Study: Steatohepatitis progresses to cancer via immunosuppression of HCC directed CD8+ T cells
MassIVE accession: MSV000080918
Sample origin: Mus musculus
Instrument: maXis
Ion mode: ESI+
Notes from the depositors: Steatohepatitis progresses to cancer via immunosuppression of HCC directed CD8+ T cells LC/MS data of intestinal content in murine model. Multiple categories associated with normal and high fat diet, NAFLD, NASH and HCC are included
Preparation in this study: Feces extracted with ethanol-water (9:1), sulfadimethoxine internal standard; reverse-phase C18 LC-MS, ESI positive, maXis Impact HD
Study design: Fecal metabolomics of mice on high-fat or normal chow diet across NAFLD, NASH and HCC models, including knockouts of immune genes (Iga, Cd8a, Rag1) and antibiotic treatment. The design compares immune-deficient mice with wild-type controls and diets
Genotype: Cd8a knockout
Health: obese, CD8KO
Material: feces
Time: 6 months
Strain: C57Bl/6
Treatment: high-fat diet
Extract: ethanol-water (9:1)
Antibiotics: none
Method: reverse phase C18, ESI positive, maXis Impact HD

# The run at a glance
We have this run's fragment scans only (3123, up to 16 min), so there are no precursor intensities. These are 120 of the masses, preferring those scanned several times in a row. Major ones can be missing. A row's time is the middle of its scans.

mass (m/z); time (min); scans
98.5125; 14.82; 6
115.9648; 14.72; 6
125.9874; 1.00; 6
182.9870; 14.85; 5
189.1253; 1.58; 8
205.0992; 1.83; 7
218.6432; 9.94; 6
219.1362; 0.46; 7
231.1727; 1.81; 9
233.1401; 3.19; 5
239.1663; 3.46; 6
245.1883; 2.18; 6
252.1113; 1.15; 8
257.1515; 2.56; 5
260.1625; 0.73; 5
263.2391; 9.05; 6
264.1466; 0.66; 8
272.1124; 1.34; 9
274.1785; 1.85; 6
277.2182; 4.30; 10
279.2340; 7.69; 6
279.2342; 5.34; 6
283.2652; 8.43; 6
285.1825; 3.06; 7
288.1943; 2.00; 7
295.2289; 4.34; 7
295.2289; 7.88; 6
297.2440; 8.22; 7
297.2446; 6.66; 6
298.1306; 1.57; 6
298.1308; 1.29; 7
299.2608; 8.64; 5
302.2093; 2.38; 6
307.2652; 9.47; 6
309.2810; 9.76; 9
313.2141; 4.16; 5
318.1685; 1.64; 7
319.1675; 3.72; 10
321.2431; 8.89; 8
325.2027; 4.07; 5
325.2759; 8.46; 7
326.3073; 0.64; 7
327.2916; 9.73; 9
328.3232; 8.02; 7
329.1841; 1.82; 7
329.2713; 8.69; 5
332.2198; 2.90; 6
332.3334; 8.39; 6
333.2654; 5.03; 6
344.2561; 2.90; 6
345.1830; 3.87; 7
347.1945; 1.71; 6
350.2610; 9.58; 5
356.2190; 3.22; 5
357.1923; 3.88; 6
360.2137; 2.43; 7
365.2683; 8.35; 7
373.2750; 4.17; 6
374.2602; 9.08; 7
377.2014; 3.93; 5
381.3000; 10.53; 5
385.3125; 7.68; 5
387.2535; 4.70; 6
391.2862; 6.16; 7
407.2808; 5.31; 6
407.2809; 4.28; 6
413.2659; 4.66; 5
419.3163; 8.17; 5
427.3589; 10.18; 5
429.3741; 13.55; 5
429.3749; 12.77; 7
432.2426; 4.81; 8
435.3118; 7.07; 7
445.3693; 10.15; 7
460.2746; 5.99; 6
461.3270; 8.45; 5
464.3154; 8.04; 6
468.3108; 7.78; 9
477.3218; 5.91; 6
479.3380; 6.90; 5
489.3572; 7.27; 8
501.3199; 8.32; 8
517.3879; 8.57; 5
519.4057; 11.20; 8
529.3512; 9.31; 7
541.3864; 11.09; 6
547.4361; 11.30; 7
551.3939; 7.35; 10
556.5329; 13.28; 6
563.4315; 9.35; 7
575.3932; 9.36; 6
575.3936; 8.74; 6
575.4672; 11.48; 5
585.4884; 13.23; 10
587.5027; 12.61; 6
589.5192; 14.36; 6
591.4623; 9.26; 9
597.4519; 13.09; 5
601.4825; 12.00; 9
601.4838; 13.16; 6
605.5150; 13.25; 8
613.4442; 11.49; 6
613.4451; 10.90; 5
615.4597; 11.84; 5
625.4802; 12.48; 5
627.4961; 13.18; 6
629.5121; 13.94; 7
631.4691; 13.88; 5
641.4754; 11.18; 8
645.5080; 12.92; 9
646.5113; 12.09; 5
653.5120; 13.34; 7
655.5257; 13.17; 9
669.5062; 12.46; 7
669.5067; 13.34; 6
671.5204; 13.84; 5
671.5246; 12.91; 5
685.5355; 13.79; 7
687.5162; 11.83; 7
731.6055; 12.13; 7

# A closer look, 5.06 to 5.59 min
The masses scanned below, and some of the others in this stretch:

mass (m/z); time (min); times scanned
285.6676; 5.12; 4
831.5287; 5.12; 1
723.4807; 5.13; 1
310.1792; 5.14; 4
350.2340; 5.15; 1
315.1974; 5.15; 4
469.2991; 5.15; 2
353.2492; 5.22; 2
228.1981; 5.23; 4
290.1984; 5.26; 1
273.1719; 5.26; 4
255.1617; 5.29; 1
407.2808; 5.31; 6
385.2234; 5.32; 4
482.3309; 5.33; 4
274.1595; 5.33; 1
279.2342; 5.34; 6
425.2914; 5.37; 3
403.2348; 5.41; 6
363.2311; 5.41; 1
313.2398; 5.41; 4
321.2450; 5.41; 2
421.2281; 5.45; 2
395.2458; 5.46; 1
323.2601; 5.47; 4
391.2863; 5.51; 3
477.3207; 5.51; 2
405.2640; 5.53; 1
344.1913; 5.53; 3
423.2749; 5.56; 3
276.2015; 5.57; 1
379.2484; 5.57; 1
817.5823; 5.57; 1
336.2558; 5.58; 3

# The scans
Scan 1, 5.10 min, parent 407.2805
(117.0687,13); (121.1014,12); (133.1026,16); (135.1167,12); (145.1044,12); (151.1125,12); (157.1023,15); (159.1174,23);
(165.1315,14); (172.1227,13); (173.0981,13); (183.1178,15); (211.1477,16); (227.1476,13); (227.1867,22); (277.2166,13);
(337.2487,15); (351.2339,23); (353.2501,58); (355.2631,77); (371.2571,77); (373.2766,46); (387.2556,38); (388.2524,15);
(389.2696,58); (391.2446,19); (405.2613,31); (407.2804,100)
Composition C24H39O5+; not identified further. This scan alone may not settle the call.

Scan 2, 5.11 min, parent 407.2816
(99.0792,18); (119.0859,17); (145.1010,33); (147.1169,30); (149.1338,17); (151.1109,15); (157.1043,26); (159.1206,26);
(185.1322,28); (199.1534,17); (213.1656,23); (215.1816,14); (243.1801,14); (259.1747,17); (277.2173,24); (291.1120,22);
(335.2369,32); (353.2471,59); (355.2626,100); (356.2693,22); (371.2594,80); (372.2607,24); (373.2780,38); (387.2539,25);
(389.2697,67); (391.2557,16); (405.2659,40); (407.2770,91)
Composition C24H39O5+; not identified further.

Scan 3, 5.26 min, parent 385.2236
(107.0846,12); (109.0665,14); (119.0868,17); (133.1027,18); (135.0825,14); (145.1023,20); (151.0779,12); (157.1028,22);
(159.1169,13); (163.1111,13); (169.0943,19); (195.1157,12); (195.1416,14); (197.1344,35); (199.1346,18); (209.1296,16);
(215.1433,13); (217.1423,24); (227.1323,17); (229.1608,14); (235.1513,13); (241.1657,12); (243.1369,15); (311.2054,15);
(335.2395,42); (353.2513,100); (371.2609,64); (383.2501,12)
Fragments with one fitting formula: 157.1028 C12H13+, 145.1023 C11H13+, 133.1027 C10H13+, 119.0868 C9H11+, 109.0665 C7H9O+.

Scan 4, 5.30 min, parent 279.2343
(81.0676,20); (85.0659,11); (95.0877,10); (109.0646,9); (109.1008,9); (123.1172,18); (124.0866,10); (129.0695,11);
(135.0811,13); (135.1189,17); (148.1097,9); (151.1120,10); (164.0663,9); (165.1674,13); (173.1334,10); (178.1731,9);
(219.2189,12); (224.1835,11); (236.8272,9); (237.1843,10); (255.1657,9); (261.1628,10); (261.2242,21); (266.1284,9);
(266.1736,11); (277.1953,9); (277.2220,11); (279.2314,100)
Best ion formula, uncertain: C18H31O2+.

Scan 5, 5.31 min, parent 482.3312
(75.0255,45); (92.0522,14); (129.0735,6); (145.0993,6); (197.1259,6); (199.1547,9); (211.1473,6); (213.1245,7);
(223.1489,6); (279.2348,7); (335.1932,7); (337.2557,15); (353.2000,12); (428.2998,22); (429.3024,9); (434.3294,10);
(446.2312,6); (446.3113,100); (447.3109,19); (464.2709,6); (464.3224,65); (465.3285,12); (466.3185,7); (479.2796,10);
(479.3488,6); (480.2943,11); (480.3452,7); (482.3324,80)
Ion C27H48NO4S+, likely [M+H]+ of C27H47NO4S; structure open. (p = 0.88).
Chance of each structure for C27H47NO4S [M+H]+: 0.25 CSCCNC(=O)CCC(C)C1CCC2C3C(O)C(O)C4CC(O)CCC4(C)C3CCC12C | 0.11 CSCCNC(=O)CCC(C)C1CCC2C3C(O)CC4CC(O)CCC4(C)C3CC(O)C12C | 0.07 CSCCNC1CCC2(C)C(C1)CC(O)C1C2CC(O)C2(C)C(C(C)CCC(=O)O)CCC12 | 0.57 none of these
Annotated peaks: m/z 75.0255 C3H7S+ | m/z 92.0522 C3H10NS+ | m/z 129.0735 C7H13S+ | m/z 211.1473 C16H19+ | m/z 223.1489 C17H19+ | m/z 279.2348 C18H31O2+ | m/z 428.2998 C27H42NOS+ (3 H2O lost) | m/z 434.3294 C26H44NO4+ (CH4S lost) | m/z 446.3113 C27H44NO2S+ (2 H2O lost) | m/z 464.3224 C27H46NO3S+ (H2O lost) | m/z 482.3324 C27H48NO4S+ (precursor)

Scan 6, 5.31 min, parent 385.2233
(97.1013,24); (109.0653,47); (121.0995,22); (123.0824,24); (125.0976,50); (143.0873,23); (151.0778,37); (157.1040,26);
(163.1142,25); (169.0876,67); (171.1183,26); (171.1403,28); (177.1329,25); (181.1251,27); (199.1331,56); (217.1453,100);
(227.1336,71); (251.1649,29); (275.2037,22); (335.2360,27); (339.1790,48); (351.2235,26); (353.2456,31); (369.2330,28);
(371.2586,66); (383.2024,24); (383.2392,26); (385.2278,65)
Fragments with one fitting formula: 171.1403 C10H19O2+, 171.1183 C13H15+, 143.0873 C11H11+, 123.0824 C8H11O+, 97.1013 C7H13+.

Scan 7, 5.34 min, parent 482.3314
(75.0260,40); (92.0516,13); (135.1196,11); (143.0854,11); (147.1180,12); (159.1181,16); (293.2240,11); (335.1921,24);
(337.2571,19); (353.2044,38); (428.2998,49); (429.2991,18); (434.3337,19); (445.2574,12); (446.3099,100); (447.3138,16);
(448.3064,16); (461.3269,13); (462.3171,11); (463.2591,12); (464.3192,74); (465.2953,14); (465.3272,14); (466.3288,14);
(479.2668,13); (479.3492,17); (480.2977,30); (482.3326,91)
[M+H]+ of C27H47NO4S; a weak lead is CSCCNC(=O)CCC(C)C1CCC2C3C(O)CC4CC(O)CCC4(C)C3CC(O)C12C or something close to it. This scan alone may not settle the call. (p = 0.51).
Chance of each structure for C27H47NO4S [M+H]+: 0.33 CSCCNC(=O)CCC(C)C1CCC2C3C(O)CC4CC(O)CCC4(C)C3CC(O)C12C | 0.10 CSCCNC(=O)CCC(C)C1CCC2C3C(O)C(O)C4CC(O)CCC4(C)C3CCC12C | 0.57 none of these
Annotated peaks: m/z 75.0260 C3H7S+ | m/z 143.0854 C11H11+ | m/z 147.1180 C11H15+ | m/z 159.1181 C12H15+ | m/z 428.2998 C27H42NOS+ (3 H2O lost) | m/z 446.3099 C27H44NO2S+ (2 H2O lost) | m/z 464.3192 C27H46NO3S+ (H2O lost) | m/z 482.3326 C27H48NO4S+ (precursor)

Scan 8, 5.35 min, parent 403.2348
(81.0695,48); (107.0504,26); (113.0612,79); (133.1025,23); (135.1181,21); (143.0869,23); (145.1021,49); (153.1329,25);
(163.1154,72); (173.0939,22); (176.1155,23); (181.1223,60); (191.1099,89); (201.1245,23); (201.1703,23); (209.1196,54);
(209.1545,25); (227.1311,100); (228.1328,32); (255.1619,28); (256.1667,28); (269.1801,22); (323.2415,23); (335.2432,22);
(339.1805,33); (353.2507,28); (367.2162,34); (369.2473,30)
Best ion formula, uncertain: C20H35O8+. (p = 0.58).
Annotated peaks: m/z 81.0695 C6H9+ | m/z 107.0504 C7H7O+ | m/z 113.0612 C6H9O2+ | m/z 133.1025 C10H13+ | m/z 135.1181 C10H15+ | m/z 143.0869 C11H11+ | m/z 145.1021 C11H13+ | m/z 181.1223 C11H17O2+ | m/z 209.1196 C12H17O3+ | m/z 209.1545 C13H21O2+ | m/z 227.1311 C12H19O4+ | m/z 255.1619 C14H23O4+ | m/z 339.1805 C18H27O6+ | m/z 367.2162 C20H31O6+ (2 H2O lost)

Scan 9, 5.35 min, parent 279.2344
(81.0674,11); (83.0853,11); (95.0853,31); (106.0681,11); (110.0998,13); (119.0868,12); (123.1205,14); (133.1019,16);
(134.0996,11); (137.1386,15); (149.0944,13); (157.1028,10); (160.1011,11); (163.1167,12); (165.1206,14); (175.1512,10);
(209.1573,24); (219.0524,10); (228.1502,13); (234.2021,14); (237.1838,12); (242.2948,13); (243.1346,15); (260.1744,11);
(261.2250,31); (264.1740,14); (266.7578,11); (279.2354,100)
Best ion formula, uncertain: C18H31O2+.

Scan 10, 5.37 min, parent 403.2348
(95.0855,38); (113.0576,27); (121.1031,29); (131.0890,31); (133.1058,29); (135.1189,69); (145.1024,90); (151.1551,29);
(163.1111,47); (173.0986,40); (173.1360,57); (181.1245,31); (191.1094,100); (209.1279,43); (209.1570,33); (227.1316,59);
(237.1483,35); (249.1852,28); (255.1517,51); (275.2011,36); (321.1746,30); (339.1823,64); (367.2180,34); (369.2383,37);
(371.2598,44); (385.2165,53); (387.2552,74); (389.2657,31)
Fragments with one fitting formula: 145.1024 C11H13+, 135.1189 C10H15+, 121.1031 C9H13+.

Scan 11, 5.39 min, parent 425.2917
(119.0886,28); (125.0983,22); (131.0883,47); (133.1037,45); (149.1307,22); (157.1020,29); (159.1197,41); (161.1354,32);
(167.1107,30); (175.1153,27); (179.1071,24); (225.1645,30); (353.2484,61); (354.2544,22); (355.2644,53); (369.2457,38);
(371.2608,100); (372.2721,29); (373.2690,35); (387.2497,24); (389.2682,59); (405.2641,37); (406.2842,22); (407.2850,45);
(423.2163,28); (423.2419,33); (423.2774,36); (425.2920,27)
Composition C24H41O6+; not identified further.

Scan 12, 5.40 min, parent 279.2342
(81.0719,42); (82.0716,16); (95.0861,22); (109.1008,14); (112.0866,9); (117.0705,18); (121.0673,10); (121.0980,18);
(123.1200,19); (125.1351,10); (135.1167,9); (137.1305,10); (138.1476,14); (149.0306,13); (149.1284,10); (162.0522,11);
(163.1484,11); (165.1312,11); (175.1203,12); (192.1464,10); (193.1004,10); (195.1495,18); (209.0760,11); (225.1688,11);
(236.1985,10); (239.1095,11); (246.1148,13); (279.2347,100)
Best ion formula, uncertain: C18H31O2+.

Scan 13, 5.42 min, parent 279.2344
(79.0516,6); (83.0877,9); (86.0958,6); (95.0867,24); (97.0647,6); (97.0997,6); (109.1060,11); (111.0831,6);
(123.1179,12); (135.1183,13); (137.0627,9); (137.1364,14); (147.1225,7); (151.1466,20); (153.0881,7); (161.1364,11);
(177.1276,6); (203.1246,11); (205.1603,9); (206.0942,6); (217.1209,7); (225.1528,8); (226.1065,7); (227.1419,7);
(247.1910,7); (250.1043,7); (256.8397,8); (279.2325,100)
Fragments with one fitting formula: 135.1183 C10H15+, 123.1179 C9H15+, 95.0867 C7H11+.

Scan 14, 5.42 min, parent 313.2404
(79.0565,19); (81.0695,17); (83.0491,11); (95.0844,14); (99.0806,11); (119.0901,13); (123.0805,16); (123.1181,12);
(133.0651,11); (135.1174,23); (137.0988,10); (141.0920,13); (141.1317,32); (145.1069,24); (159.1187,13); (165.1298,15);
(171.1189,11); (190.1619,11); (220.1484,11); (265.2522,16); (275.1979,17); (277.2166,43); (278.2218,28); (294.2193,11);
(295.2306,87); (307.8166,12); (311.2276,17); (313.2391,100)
Best ion formula, uncertain: C18H33O4+.

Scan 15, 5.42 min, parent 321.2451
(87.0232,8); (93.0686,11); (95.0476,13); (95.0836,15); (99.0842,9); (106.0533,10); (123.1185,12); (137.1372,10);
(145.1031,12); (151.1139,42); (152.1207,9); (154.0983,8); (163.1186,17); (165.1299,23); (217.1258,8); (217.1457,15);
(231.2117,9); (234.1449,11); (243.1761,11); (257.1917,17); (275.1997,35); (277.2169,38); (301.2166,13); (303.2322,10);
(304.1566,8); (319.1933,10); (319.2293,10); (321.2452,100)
Best ion formula, uncertain: C20H33O3+.

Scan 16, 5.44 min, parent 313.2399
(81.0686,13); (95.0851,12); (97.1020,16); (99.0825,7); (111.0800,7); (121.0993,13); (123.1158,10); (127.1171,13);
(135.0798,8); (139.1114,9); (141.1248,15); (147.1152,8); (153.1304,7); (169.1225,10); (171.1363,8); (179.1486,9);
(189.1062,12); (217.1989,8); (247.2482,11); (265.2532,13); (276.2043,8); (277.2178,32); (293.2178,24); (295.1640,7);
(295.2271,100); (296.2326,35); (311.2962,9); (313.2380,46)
Best ion formula, uncertain: C18H33O4+. (p = 0.58).
Annotated peaks: m/z 95.0851 C7H11+ | m/z 97.1020 C7H13+ | m/z 99.0825 C6H11O+ | m/z 111.0800 C7H11O+ | m/z 135.0798 C9H11O+ | m/z 139.1114 C9H15O+ | m/z 169.1225 C10H17O2+ | m/z 277.2178 C18H29O2+ (2 H2O lost) | m/z 295.2271 C18H31O3+ (H2O lost) | m/z 313.2380 C18H33O4+ (precursor)

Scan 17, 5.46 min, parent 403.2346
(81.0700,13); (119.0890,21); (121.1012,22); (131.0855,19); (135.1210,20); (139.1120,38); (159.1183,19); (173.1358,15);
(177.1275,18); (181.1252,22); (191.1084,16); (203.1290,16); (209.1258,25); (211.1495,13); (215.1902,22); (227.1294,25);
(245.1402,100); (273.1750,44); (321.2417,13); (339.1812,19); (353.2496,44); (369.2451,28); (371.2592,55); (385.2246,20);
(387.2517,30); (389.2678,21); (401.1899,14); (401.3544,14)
Precursor loses H2O to 385.2246, H2S to 369.2451. Fragments with one fitting formula: 159.1183 C12H15+.

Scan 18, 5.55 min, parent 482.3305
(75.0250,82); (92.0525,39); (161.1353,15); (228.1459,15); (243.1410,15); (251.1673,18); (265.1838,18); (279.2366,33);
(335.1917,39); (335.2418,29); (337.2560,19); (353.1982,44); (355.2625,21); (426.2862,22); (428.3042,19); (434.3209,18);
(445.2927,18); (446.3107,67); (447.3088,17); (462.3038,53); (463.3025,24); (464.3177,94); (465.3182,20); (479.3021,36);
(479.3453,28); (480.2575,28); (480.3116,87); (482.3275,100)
Ion C27H48NO4S+, likely [M+H]+ of C27H47NO4S; structure open.

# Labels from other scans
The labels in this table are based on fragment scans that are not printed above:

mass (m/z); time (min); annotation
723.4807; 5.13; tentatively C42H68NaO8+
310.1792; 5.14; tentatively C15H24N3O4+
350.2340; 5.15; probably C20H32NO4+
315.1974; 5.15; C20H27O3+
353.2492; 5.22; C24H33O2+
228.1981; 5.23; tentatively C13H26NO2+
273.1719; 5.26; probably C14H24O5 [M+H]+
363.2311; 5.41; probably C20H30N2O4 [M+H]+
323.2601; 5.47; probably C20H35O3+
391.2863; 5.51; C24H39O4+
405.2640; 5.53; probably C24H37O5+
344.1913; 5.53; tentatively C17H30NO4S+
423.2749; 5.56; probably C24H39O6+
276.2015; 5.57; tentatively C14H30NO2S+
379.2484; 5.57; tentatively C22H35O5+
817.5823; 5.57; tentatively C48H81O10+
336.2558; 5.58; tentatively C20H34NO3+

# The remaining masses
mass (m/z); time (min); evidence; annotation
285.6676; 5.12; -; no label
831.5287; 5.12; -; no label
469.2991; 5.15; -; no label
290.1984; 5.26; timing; probably [M+NH4]+ of the molecule that gives 273.1719 (C14H24O5)
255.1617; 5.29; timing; probably [M+H-H2O]+ of the molecule that gives 273.1719 (C14H24O5)
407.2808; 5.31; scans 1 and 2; probably C24H39O5+
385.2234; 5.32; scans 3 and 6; no label
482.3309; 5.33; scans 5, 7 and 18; tentatively CSCCNC(=O)CCC(C)C1CCC2C3C(O)CC4CC(O)CCC4(C)C3CC(O)C12C or an isomer, C27H47NO4S [M+H]+
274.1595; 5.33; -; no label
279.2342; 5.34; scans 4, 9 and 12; tentatively C18H31O2+
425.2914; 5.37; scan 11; probably C24H41O6+
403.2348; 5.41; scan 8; tentatively C20H35O8+
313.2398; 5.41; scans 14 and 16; tentatively C18H33O4+
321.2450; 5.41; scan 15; tentatively C20H33O3+
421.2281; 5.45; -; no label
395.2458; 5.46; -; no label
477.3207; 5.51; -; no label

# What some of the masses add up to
- At 5.26 min, 3 masses probably come from one molecule, C14H24O5: 273.1719 [M+H]+, 290.1984 [M+NH4]+ and 255.1617 [M+H-H2O]+.